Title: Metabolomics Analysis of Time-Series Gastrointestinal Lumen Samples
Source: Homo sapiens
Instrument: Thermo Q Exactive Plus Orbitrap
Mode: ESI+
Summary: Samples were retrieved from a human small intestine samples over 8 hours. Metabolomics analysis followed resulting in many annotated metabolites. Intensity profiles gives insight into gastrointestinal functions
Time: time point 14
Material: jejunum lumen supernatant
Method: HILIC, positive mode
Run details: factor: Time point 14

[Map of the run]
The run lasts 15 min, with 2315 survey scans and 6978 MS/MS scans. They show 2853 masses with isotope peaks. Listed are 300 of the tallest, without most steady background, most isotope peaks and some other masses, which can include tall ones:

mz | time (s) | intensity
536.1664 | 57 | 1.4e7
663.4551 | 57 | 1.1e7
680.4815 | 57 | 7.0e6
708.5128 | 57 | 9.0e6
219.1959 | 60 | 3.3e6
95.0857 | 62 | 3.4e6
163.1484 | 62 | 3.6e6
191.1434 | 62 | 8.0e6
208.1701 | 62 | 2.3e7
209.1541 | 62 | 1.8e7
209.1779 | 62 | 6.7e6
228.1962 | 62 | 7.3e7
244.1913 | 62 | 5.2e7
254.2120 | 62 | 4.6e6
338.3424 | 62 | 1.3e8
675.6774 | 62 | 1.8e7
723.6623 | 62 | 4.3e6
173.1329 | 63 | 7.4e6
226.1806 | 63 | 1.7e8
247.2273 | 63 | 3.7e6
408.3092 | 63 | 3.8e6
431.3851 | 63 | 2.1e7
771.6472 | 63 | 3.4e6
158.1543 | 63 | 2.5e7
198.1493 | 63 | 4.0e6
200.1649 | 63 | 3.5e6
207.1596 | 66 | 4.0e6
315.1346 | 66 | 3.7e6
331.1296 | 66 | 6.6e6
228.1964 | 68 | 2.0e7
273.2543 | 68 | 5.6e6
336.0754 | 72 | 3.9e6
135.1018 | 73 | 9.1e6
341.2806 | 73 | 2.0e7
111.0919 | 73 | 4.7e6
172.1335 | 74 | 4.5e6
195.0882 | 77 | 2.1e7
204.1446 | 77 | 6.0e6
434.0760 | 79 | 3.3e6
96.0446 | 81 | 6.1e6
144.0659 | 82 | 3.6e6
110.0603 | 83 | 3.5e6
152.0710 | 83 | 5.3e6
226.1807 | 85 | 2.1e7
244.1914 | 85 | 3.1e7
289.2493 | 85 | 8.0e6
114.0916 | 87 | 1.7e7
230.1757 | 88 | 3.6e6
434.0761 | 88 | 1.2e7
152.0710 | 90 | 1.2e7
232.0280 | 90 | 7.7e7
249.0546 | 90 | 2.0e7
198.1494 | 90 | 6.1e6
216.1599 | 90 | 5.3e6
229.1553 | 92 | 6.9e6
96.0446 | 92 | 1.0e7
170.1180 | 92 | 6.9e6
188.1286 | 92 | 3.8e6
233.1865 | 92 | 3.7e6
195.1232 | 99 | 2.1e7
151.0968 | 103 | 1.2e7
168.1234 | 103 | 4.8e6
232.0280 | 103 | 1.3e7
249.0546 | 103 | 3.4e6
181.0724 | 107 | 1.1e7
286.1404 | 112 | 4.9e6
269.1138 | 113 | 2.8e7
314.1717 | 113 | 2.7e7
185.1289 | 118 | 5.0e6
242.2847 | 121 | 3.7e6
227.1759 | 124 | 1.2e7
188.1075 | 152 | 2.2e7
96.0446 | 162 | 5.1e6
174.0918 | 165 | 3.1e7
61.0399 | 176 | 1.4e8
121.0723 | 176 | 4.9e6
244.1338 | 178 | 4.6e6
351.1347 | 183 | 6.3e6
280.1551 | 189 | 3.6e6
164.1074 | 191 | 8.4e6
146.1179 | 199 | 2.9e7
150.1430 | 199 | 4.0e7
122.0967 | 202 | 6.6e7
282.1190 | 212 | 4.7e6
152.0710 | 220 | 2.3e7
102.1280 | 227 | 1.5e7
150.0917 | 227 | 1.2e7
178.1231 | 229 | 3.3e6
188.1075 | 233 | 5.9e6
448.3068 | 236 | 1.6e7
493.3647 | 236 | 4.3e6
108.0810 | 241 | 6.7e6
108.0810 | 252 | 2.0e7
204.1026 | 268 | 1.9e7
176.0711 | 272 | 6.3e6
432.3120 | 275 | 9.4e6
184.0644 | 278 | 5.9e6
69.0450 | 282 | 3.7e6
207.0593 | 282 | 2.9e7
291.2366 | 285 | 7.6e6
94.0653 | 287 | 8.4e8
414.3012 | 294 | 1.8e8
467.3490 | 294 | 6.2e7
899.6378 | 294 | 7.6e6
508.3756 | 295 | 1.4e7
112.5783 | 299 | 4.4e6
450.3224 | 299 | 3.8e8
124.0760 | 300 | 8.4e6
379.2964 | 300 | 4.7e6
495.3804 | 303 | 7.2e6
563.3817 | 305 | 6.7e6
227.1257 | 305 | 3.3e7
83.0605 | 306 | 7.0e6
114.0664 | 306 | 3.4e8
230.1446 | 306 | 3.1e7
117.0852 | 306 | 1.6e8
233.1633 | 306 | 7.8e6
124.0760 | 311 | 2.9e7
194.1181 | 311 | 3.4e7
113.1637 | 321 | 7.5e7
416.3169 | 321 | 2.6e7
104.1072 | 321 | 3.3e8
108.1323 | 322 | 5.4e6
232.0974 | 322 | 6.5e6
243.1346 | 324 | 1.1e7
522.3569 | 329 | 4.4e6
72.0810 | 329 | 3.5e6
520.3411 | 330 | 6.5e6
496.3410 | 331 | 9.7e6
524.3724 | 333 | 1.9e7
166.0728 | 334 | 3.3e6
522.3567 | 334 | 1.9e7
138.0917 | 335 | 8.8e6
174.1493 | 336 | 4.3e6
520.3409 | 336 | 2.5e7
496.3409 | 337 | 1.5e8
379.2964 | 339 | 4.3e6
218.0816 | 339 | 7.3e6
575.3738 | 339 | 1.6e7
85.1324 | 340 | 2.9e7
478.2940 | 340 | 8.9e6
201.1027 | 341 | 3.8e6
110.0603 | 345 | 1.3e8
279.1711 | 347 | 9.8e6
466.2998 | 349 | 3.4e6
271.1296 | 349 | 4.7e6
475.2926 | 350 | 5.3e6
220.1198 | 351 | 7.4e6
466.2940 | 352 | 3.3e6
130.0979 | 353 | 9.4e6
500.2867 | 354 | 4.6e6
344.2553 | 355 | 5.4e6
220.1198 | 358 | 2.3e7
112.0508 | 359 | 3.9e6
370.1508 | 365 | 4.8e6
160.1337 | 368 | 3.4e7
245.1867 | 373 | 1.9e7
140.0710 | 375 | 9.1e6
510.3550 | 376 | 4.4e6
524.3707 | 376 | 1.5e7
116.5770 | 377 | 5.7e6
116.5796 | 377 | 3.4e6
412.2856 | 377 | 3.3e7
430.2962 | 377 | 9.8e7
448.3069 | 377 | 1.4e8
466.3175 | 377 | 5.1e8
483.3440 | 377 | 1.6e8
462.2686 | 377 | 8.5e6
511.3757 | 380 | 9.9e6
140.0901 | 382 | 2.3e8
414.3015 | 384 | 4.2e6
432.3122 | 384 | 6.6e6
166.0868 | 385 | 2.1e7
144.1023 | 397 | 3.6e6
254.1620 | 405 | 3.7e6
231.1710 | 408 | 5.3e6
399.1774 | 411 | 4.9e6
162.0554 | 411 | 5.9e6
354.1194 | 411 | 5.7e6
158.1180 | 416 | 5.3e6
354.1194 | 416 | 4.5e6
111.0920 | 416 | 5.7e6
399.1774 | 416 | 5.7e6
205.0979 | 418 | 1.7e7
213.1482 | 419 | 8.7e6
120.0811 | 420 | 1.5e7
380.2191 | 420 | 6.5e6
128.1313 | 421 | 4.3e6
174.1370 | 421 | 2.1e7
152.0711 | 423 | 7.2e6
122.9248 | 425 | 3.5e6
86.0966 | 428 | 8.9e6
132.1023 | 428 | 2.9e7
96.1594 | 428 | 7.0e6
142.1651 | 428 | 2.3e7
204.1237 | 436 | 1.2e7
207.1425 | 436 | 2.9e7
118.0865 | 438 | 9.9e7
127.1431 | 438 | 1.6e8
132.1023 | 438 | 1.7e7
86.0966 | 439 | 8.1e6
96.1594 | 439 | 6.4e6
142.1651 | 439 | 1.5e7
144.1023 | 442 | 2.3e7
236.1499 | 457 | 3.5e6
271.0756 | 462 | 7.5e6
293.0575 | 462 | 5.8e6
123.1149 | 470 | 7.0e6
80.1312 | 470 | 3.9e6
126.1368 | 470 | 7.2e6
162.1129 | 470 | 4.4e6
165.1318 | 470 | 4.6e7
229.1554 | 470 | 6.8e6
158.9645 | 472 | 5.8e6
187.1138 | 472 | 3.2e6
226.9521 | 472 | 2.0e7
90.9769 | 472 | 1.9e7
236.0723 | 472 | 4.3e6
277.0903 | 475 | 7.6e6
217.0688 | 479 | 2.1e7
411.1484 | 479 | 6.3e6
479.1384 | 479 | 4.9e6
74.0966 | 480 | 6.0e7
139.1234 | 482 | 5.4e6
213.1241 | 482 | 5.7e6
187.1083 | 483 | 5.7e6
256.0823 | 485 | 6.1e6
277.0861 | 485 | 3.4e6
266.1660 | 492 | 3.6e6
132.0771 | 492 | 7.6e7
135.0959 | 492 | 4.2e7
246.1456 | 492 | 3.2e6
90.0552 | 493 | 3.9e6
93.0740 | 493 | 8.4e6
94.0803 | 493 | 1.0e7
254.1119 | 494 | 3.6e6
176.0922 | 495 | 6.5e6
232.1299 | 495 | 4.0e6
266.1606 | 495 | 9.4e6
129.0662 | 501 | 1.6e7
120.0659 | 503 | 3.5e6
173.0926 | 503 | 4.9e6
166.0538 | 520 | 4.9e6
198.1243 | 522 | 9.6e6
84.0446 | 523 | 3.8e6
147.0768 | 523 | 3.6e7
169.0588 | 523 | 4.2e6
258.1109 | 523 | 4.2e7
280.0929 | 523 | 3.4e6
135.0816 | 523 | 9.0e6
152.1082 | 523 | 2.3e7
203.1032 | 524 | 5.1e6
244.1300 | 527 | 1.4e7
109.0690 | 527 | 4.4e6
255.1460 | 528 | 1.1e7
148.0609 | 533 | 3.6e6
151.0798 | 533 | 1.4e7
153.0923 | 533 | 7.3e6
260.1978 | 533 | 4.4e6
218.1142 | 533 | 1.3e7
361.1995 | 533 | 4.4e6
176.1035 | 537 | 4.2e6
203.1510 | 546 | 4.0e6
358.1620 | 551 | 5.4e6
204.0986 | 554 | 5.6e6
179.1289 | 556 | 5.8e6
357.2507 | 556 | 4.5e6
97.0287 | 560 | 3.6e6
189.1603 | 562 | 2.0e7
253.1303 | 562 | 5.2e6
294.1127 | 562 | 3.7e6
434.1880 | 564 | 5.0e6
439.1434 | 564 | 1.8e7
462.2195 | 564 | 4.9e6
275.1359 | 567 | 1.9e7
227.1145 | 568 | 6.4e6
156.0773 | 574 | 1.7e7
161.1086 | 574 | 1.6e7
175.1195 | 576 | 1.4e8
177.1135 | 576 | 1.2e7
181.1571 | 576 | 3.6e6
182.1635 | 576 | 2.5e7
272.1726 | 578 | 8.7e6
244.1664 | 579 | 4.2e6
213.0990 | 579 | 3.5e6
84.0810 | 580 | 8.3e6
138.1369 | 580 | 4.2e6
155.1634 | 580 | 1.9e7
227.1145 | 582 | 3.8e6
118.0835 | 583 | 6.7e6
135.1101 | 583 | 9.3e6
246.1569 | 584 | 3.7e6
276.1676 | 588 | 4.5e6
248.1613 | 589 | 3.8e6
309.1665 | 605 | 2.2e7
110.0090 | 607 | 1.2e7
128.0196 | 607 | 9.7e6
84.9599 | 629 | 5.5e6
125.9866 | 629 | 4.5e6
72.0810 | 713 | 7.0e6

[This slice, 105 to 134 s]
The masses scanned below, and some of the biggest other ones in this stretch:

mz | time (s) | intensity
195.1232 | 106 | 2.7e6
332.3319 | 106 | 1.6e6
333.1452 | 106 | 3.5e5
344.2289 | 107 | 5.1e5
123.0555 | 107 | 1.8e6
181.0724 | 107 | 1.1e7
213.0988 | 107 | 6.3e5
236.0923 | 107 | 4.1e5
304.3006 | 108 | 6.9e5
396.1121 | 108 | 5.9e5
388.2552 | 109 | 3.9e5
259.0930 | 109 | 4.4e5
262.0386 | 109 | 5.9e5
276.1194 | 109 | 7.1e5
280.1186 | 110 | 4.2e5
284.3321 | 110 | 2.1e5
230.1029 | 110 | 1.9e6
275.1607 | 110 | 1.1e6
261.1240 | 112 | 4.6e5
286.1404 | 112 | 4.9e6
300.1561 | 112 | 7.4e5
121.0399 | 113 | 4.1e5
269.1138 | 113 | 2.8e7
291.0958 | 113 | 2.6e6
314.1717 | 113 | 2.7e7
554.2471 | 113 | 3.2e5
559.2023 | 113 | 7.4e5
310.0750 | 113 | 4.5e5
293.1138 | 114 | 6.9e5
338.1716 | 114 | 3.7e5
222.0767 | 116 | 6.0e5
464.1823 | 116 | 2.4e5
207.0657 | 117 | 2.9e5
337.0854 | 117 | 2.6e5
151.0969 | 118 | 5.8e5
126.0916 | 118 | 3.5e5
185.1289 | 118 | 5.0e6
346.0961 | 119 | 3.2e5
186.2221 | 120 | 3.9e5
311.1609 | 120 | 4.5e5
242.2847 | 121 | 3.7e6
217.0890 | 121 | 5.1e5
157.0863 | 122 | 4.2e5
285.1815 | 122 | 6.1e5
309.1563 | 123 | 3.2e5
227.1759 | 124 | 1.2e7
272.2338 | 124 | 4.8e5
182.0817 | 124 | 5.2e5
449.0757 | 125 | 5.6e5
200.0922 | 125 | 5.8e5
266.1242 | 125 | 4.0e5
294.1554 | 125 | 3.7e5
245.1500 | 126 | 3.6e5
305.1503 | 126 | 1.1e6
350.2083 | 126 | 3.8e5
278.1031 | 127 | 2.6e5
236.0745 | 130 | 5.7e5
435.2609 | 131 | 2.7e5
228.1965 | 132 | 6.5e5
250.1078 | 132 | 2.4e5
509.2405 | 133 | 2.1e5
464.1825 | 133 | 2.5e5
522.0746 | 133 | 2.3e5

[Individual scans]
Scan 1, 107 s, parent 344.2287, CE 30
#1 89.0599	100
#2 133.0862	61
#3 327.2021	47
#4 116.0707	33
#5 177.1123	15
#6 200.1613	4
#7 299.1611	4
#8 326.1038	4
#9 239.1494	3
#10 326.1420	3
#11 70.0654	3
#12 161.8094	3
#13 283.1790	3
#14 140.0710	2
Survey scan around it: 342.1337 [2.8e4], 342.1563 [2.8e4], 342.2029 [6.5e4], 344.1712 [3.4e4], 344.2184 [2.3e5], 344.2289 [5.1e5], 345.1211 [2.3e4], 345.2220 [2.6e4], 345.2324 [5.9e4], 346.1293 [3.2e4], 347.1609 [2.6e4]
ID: Fragment formulas: 327.2021 C14H31O8+, 177.1123 C8H17O4+, 133.0862 C6H13O3+, 89.0599 C4H9O2+. Composition C14H34NO8+; not identified further. (p = 1.00) Class: Organooxygen compounds.

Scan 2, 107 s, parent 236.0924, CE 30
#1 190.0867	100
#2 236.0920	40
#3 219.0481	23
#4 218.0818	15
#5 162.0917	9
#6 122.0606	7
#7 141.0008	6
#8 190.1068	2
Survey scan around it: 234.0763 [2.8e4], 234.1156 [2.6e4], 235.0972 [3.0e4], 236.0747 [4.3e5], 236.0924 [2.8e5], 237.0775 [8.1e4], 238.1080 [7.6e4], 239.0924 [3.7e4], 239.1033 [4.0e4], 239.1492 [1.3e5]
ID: Assigned product ions: 218.0818 C12H12NO3+, 190.0867 C11H12NO2+, 162.0917 C10H12NO+. Composition C12H14NO4+; not identified further. (p = 1.00).
Candidates for C12H13NO4 [M+H]+, with the chance of each:
  2-methyl-2-(3-oxo-4H-1,4-benzoxazin-2-yl)propanoic acid, CC(C)(C(=O)O)C1Oc2ccccc2NC1=O, p=14%
  not listed, p=86%

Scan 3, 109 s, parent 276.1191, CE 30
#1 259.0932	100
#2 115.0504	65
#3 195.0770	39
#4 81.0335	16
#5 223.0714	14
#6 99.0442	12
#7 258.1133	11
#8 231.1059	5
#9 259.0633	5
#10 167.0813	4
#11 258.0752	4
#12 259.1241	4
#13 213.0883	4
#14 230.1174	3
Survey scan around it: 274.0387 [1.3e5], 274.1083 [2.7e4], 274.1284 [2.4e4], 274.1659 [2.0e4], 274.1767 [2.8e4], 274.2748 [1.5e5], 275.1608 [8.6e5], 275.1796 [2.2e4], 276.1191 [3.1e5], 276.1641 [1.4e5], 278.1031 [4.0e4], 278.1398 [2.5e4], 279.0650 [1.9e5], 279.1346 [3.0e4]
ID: Mass differences fit NH3 to 259.0932. Assigned product ions: 259.0932 C10H15N2O6+, 115.0504 C4H7N2O2+. Likely formula C10H14N2O6 ([M+NH4]+, ion C10H18N3O6+). (p = 0.84)

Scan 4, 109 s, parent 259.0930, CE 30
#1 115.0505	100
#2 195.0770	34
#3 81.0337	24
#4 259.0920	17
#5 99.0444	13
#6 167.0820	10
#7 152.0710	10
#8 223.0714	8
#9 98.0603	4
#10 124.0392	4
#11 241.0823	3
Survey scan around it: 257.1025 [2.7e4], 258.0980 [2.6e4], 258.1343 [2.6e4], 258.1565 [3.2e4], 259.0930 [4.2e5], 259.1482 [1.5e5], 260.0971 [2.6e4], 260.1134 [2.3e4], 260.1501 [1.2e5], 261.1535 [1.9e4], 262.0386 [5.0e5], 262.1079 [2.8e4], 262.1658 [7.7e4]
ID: Elutes with scan 3, and the two masses fit one molecule, C10H14N2O6, as [M+NH4]+ there and [M+H]+ here. So this ion is probably C10H15N2O6+.

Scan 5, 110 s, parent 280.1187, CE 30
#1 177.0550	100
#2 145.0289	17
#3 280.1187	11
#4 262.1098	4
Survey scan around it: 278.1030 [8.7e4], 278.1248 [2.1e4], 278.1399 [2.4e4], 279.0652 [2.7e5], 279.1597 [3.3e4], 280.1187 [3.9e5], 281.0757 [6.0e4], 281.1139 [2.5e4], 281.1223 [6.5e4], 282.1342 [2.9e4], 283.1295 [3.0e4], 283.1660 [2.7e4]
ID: Fragment formulas: 177.0550 C10H9O3+, 145.0289 C9H5O2+. Tentative composition C14H18NO5+. (p = 0.78)

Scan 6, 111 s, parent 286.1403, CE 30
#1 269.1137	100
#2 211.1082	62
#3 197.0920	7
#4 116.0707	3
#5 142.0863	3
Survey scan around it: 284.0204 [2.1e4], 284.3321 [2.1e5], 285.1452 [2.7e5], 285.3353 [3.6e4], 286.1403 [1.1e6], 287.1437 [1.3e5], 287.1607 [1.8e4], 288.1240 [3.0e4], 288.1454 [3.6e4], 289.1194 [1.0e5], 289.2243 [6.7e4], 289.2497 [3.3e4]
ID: Assigned product ions: 269.1137 C12H17N2O5+, 211.1082 C10H15N2O3+, 197.0920 C9H13N2O3+. Composition C12H20N3O5+; not identified further. (p = 0.97)

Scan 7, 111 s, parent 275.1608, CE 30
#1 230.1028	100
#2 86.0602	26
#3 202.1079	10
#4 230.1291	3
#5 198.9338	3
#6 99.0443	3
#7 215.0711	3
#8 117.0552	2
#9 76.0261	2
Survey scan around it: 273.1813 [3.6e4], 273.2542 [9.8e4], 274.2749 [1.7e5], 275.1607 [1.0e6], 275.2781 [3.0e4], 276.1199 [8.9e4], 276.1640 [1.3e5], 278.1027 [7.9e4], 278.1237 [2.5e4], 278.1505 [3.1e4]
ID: Assigned ions: 230.1028 C10H16NO5+, 202.1079 C9H16NO4+, 86.0602 C4H8NO+. Tentative composition C12H23N2O5+. (p = 0.69) Class: Carboxylic acids and derivatives.

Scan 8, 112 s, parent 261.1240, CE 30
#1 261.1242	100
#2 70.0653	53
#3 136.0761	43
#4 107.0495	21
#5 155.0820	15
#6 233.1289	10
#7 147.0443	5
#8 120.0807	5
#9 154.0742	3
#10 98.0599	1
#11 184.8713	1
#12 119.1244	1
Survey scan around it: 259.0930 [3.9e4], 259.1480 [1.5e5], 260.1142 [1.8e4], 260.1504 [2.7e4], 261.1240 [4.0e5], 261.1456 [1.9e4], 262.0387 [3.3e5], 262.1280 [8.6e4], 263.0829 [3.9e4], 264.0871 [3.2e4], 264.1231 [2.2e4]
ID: Level 2: cyclo(tyrosyl-prolyl) | C14H16N2O3 | [M+H]+ | O=C1C(Cc2ccc(O)cc2)N=C(O)C2CCCN12. Class: Organic acids and derivatives / Carboxylic acids and derivatives.

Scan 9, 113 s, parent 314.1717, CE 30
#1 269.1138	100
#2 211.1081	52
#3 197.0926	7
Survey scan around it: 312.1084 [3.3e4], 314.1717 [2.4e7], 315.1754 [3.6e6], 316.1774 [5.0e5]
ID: Peaks explained: 269.1138 C12H17N2O5+, 211.1081 C10H15N2O3+, 197.0926 C9H13N2O3+. Composition C14H24N3O5+; not identified further. (p = 0.95)

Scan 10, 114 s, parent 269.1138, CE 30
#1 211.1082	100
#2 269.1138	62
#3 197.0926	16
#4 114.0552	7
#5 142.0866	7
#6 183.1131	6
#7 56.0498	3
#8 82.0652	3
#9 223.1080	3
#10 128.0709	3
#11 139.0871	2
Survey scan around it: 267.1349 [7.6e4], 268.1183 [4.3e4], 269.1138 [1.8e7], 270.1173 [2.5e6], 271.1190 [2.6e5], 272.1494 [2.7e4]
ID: Comes out with scan 6, and together they fit one molecule, C12H16N2O5, as [M+NH4]+ there and [M+H]+ here. So this ion is probably C12H17N2O5+.

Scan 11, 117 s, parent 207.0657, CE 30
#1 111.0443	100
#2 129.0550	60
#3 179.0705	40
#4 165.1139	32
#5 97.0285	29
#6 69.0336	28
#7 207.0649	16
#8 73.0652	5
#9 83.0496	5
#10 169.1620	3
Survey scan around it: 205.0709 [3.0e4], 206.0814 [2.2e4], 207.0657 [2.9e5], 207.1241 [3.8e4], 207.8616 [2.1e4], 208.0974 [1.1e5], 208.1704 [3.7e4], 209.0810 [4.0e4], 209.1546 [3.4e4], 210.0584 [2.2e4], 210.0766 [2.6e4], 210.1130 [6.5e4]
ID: Fragments: 179.0705 C10H11O3+, 111.0443 C6H7O2+, 97.0285 C5H5O2+, 69.0336 C4H5O+. Tentative composition C11H11O4+. (p = 0.90)

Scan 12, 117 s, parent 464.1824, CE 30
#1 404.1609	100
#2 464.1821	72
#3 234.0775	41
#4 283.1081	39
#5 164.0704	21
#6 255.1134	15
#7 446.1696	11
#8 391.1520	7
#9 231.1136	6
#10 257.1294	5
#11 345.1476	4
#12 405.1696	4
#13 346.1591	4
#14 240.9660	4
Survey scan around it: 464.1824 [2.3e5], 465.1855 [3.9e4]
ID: Assigned ions: 404.1609 C23H22N3O4+, 283.1081 C16H15N2O3+, 234.0775 C12H12NO4+. Likely formula C25H25N3O6 ([M+H]+, ion C25H26N3O6+). (p = 0.97) Class: Tetrapyrroles and derivatives.

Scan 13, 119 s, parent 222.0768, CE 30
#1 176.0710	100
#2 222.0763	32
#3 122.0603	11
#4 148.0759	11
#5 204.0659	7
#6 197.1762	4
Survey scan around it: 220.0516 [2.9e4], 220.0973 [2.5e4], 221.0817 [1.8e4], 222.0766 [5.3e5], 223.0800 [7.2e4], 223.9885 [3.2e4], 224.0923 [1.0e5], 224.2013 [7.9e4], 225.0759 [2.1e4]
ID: Likely formula C11H11NO4 ([M+H]+, ion C11H12NO4+). (p = 0.97)

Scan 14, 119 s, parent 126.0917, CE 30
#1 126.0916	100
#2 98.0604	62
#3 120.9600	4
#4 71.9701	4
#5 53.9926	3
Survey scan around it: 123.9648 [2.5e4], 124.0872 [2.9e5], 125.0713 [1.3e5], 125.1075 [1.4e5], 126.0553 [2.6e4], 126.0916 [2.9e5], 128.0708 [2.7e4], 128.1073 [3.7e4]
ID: Composition C7H12NO+; not identified further. May be an in-source fragment. (p = 0.99)

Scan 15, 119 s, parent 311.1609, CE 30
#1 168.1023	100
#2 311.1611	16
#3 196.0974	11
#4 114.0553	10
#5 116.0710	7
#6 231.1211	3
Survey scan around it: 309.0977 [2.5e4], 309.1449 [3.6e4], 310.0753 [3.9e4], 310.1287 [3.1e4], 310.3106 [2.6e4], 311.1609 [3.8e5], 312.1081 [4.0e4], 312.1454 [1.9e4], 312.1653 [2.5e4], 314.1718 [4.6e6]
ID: Assigned ions: 196.0974 C10H14NO3+, 168.1023 C9H14NO2+, 116.0710 C5H10NO2+, 114.0553 C5H8NO2+. Likely formula C15H22N2O5 ([M+H]+, ion C15H23N2O5+). (p = 0.88) Class: Carboxylic acids and derivatives.

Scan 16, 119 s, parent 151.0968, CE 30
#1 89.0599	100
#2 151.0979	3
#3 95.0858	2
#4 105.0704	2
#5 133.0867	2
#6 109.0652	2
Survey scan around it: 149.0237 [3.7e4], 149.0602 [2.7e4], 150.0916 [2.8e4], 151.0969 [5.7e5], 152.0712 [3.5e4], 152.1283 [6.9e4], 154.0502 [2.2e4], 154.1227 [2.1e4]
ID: [M+H]+ of C6H14O4, probably Triethylene glycol, OCCOCCOCCO. (p = 0.77). Class: Organooxygen compounds.
Candidates for C6H14O4 [M+H]+, with the chance of each:
  Triethylene glycol, OCCOCCOCCO, p=77%
  not listed, p=23%

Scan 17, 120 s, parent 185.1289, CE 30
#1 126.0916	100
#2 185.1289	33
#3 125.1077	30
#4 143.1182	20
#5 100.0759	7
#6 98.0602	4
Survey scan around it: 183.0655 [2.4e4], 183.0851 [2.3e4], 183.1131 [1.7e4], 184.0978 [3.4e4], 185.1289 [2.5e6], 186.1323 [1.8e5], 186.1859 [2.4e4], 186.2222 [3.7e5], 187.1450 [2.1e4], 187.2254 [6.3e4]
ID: Peaks explained: 143.1182 C7H15N2O+, 126.0916 C7H12NO+, 125.1077 C7H13N2+. Tentative composition C9H17N2O2+. (p = 0.79)

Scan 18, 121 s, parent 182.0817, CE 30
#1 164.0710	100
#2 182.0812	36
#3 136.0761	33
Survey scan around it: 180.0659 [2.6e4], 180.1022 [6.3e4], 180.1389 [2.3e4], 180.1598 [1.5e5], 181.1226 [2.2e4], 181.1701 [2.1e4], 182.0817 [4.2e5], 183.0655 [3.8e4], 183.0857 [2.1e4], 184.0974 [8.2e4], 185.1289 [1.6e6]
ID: Mass differences fit H2O to 164.0710, CH2O2 to 136.0761. Fragments: 164.0710 C9H10NO2+, 136.0761 C8H10NO+. Likely formula C9H11NO3 ([M+H]+, ion C9H12NO3+). (p = 0.82)

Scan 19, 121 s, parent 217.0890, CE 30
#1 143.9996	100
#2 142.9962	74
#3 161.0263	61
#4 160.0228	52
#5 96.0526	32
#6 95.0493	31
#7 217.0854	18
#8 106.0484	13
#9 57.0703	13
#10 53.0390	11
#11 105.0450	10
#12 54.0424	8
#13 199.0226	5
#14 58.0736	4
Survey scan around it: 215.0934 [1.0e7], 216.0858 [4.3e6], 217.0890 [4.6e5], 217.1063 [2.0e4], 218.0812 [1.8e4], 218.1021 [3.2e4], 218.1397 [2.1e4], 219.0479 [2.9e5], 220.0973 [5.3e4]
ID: Probably not a sample metabolite as such: magnesium adduct ion, MgC4H16N3O4Na+. (p = 0.55)

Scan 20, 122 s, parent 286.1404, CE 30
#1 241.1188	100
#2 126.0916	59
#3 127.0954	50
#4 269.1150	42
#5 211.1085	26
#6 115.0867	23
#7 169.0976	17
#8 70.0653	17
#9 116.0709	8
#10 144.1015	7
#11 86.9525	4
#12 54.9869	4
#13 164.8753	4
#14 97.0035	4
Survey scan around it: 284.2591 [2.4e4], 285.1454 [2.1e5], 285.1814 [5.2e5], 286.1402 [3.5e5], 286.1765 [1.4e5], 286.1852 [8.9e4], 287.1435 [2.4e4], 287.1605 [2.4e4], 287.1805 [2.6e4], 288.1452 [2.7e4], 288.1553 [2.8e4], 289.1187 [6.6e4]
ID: Mass differences fit NH3 to 269.1150, CH3NO to 241.1188, C2H5NO2 to 211.1085. Assigned ions: 241.1188 C11H17N2O4+, 126.0916 C7H12NO+. Tentative composition C12H20N3O5+. (p = 0.80)

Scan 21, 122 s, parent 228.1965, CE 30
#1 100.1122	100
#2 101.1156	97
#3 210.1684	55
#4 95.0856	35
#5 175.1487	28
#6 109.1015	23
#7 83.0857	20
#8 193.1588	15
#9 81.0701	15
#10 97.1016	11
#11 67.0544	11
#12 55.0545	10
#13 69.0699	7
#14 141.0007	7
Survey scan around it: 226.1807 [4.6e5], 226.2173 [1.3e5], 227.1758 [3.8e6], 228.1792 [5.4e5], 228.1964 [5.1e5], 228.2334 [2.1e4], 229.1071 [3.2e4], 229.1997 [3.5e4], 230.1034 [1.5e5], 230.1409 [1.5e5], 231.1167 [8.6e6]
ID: Assigned ions: 100.1122 C6H14N+, 95.0856 C7H11+. Tentatively 13-aminotridec-8-enoic acid, NCCCCC=CCCCCCCC(=O)O or a related isomer (C13H25NO2, [M+H]+). (p = 0.67) The spectrum may be mixed.

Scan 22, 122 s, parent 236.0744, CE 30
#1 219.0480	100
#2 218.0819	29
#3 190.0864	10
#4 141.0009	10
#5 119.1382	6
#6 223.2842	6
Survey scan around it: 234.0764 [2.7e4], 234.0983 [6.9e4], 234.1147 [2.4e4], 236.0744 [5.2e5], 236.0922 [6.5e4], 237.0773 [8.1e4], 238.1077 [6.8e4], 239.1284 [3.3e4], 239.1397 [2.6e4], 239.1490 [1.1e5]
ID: Mass differences fit NH3 to 219.0480. Peaks explained: 219.0480 C12H11O2S+, 190.0864 C11H12NO2+, 141.0009 C6H5O2S+. [M+NH4]+ of C12H10O2S, probably Diphenylsulfone, O=S(=O)(c1ccccc1)c1ccccc1. (p = 0.89).
Candidates for C12H10O2S [M+NH4]+, with the chance of each:
  Diphenylsulfone, O=S(=O)(c1ccccc1)c1ccccc1, p=89%
  not listed, p=11%

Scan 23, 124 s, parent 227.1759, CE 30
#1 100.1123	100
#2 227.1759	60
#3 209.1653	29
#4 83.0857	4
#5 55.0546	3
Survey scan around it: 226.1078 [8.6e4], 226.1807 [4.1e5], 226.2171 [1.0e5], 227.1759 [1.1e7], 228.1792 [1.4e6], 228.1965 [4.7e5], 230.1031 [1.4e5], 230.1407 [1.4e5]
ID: Assigned ions: 209.1653 C12H21N2O+, 100.1123 C6H14N+. Composition C12H23N2O2+; not identified further. (p = 1.00)

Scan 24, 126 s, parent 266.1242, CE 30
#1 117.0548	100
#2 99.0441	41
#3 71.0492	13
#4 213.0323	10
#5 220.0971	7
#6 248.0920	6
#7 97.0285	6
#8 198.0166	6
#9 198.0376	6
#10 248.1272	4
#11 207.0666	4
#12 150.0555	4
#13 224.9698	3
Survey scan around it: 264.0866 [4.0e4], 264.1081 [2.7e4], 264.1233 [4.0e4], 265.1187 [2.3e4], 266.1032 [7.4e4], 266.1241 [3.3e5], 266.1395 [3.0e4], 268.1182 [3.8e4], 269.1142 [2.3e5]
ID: Tentative composition C10H20NO7+. This spectrum alone may not be enough to confirm it. (p = 0.73).
Candidates for C10H16O7 [M+NH4]+, with the chance of each:
  6-[2-(carboxymethoxy)ethoxy]-6-oxohexanoic acid, O=C(O)CCCCC(=O)OCCOCC(=O)O (in silico), p=11%
  not listed, p=89%

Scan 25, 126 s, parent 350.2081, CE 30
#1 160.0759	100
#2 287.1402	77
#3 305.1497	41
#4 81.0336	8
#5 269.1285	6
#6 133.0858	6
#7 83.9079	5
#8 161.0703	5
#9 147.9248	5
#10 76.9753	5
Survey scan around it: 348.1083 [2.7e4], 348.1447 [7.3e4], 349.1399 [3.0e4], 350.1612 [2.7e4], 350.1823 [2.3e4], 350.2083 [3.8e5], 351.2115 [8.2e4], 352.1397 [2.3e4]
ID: Formula only (level 4): C18H27N3O4, [M+H]+.

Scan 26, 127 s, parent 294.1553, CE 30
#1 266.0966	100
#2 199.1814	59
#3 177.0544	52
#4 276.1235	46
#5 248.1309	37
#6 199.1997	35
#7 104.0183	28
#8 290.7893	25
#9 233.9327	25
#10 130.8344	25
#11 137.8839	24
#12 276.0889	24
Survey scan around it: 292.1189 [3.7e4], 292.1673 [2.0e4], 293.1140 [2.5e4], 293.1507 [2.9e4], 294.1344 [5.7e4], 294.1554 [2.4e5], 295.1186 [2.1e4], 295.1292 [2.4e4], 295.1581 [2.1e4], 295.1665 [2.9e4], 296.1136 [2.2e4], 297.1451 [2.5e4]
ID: Tentative composition C12H24NO7+. This spectrum alone may not be enough to confirm it. Much of the strong signal is not assigned to this ion.

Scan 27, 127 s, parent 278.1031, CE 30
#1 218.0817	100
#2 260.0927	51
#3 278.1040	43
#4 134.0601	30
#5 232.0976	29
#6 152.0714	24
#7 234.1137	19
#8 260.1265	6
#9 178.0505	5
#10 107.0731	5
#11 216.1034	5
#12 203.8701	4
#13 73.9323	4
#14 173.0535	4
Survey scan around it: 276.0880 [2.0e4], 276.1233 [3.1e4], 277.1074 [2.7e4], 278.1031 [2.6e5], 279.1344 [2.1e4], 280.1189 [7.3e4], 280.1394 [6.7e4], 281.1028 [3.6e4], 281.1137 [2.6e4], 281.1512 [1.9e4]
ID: Fragment formulas: 260.0927 C14H14NO4+, 218.0817 C12H12NO3+, 134.0601 C8H8NO+. Likely formula C14H15NO5 ([M+H]+, ion C14H16NO5+). (p = 0.71) Class: Benzene and substituted derivatives.

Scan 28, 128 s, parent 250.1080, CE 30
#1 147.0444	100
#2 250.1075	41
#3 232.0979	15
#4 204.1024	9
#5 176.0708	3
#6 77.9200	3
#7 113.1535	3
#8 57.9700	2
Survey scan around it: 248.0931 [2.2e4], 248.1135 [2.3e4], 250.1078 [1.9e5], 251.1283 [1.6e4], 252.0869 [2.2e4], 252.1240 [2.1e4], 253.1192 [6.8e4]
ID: Likely formula C13H15NO4 ([M+H]+, ion C13H16NO4+). (p = 0.73)

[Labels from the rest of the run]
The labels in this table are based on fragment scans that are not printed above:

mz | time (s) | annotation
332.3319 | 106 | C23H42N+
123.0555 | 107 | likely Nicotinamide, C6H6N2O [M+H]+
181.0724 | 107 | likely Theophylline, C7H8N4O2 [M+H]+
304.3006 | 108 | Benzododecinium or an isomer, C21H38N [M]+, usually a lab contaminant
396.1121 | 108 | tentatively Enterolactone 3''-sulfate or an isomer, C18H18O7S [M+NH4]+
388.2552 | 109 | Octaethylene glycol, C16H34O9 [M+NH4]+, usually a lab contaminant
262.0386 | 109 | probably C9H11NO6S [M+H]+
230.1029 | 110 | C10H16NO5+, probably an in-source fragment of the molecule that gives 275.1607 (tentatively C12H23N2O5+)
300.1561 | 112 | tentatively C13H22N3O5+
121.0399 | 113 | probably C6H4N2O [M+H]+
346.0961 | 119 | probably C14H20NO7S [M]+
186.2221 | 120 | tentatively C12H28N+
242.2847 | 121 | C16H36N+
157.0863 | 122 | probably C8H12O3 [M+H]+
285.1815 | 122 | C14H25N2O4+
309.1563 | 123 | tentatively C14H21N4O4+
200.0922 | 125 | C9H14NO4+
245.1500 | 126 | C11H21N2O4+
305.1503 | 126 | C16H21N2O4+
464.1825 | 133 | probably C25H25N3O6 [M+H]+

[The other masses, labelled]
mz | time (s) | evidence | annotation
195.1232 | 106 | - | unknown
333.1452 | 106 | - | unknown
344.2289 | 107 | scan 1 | C14H34NO8+
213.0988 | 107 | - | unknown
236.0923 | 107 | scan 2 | C12H14NO4+
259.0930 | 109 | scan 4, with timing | probably [M+H]+ of the molecule that gives 276.1194 (C10H14N2O6)
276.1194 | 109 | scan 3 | probably C10H14N2O6 [M+NH4]+
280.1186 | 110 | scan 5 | tentatively C14H18NO5+
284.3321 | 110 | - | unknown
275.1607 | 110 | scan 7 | tentatively C12H23N2O5+
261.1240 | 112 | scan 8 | putatively cyclo(tyrosyl-prolyl), C14H16N2O3 [M+H]+
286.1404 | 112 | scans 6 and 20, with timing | probably [M+NH4]+ of the molecule that gives 269.1138 (C12H16N2O5)
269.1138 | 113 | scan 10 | C12H17N2O5+, which with 291.0958, 286.1404, 559.2023 and 554.2471 fits [M+H]+ of C12H16N2O5
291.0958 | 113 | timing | probably [M+Na]+ of the molecule that gives 269.1138 (C12H16N2O5)
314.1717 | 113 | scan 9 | C14H24N3O5+
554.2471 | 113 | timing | probably [2M+NH4]+ of the molecule that gives 269.1138 (C12H16N2O5)
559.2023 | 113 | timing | probably [2M+Na]+ of the molecule that gives 269.1138 (C12H16N2O5)
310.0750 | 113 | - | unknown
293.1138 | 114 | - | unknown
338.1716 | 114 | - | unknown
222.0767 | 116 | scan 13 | probably C11H11NO4 [M+H]+
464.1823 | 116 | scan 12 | probably C25H25N3O6 [M+H]+
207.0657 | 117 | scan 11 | tentatively C11H11O4+
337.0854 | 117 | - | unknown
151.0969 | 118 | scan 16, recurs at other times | likely Triethylene glycol, C6H14O4 [M+H]+, usually a lab contaminant (perhaps background, or a peak's tail)
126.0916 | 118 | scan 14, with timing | C7H12NO+, probably an in-source fragment of the molecule that gives 185.1289 (tentatively C9H17N2O2+)
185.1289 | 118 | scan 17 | tentatively C9H17N2O2+
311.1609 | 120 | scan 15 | probably C15H22N2O5 [M+H]+
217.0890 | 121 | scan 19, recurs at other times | probably a magnesium adduct ion (perhaps background, or a peak's tail)
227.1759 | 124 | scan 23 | C12H23N2O2+
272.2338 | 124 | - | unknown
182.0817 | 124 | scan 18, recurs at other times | probably C9H11NO3 [M+H]+ (perhaps background, or a peak's tail)
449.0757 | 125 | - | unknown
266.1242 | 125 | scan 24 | tentatively C10H20NO7+
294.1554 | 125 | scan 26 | tentatively C12H24NO7+ (the spectrum may be mixed)
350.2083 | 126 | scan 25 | probably C18H27N3O4 [M+H]+
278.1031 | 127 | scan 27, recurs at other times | probably C14H15NO5 [M+H]+ (perhaps background, or a peak's tail)
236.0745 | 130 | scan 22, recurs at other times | likely Diphenylsulfone, C12H10O2S [M+NH4]+, usually a lab contaminant (perhaps background, or a peak's tail)
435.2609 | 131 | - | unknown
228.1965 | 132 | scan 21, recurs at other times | tentatively 13-aminotridec-8-enoic acid or an isomer, C13H25NO2 [M+H]+ (the spectrum may be mixed) (perhaps background, or a peak's tail)
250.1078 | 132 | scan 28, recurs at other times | probably C13H15NO4 [M+H]+ (perhaps background, or a peak's tail)
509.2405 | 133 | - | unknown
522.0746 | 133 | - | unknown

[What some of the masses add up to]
- At 109 s, 2 masses probably come from one molecule, C10H14N2O6: 276.1194 [M+NH4]+ and 259.0930 [M+H]+.
- At 113 s, 5 masses probably come from one molecule, C12H16N2O5: 269.1138 [M+H]+, 291.0958 [M+Na]+, 286.1404 [M+NH4]+, 559.2023 [2M+Na]+ and 554.2471 [2M+NH4]+.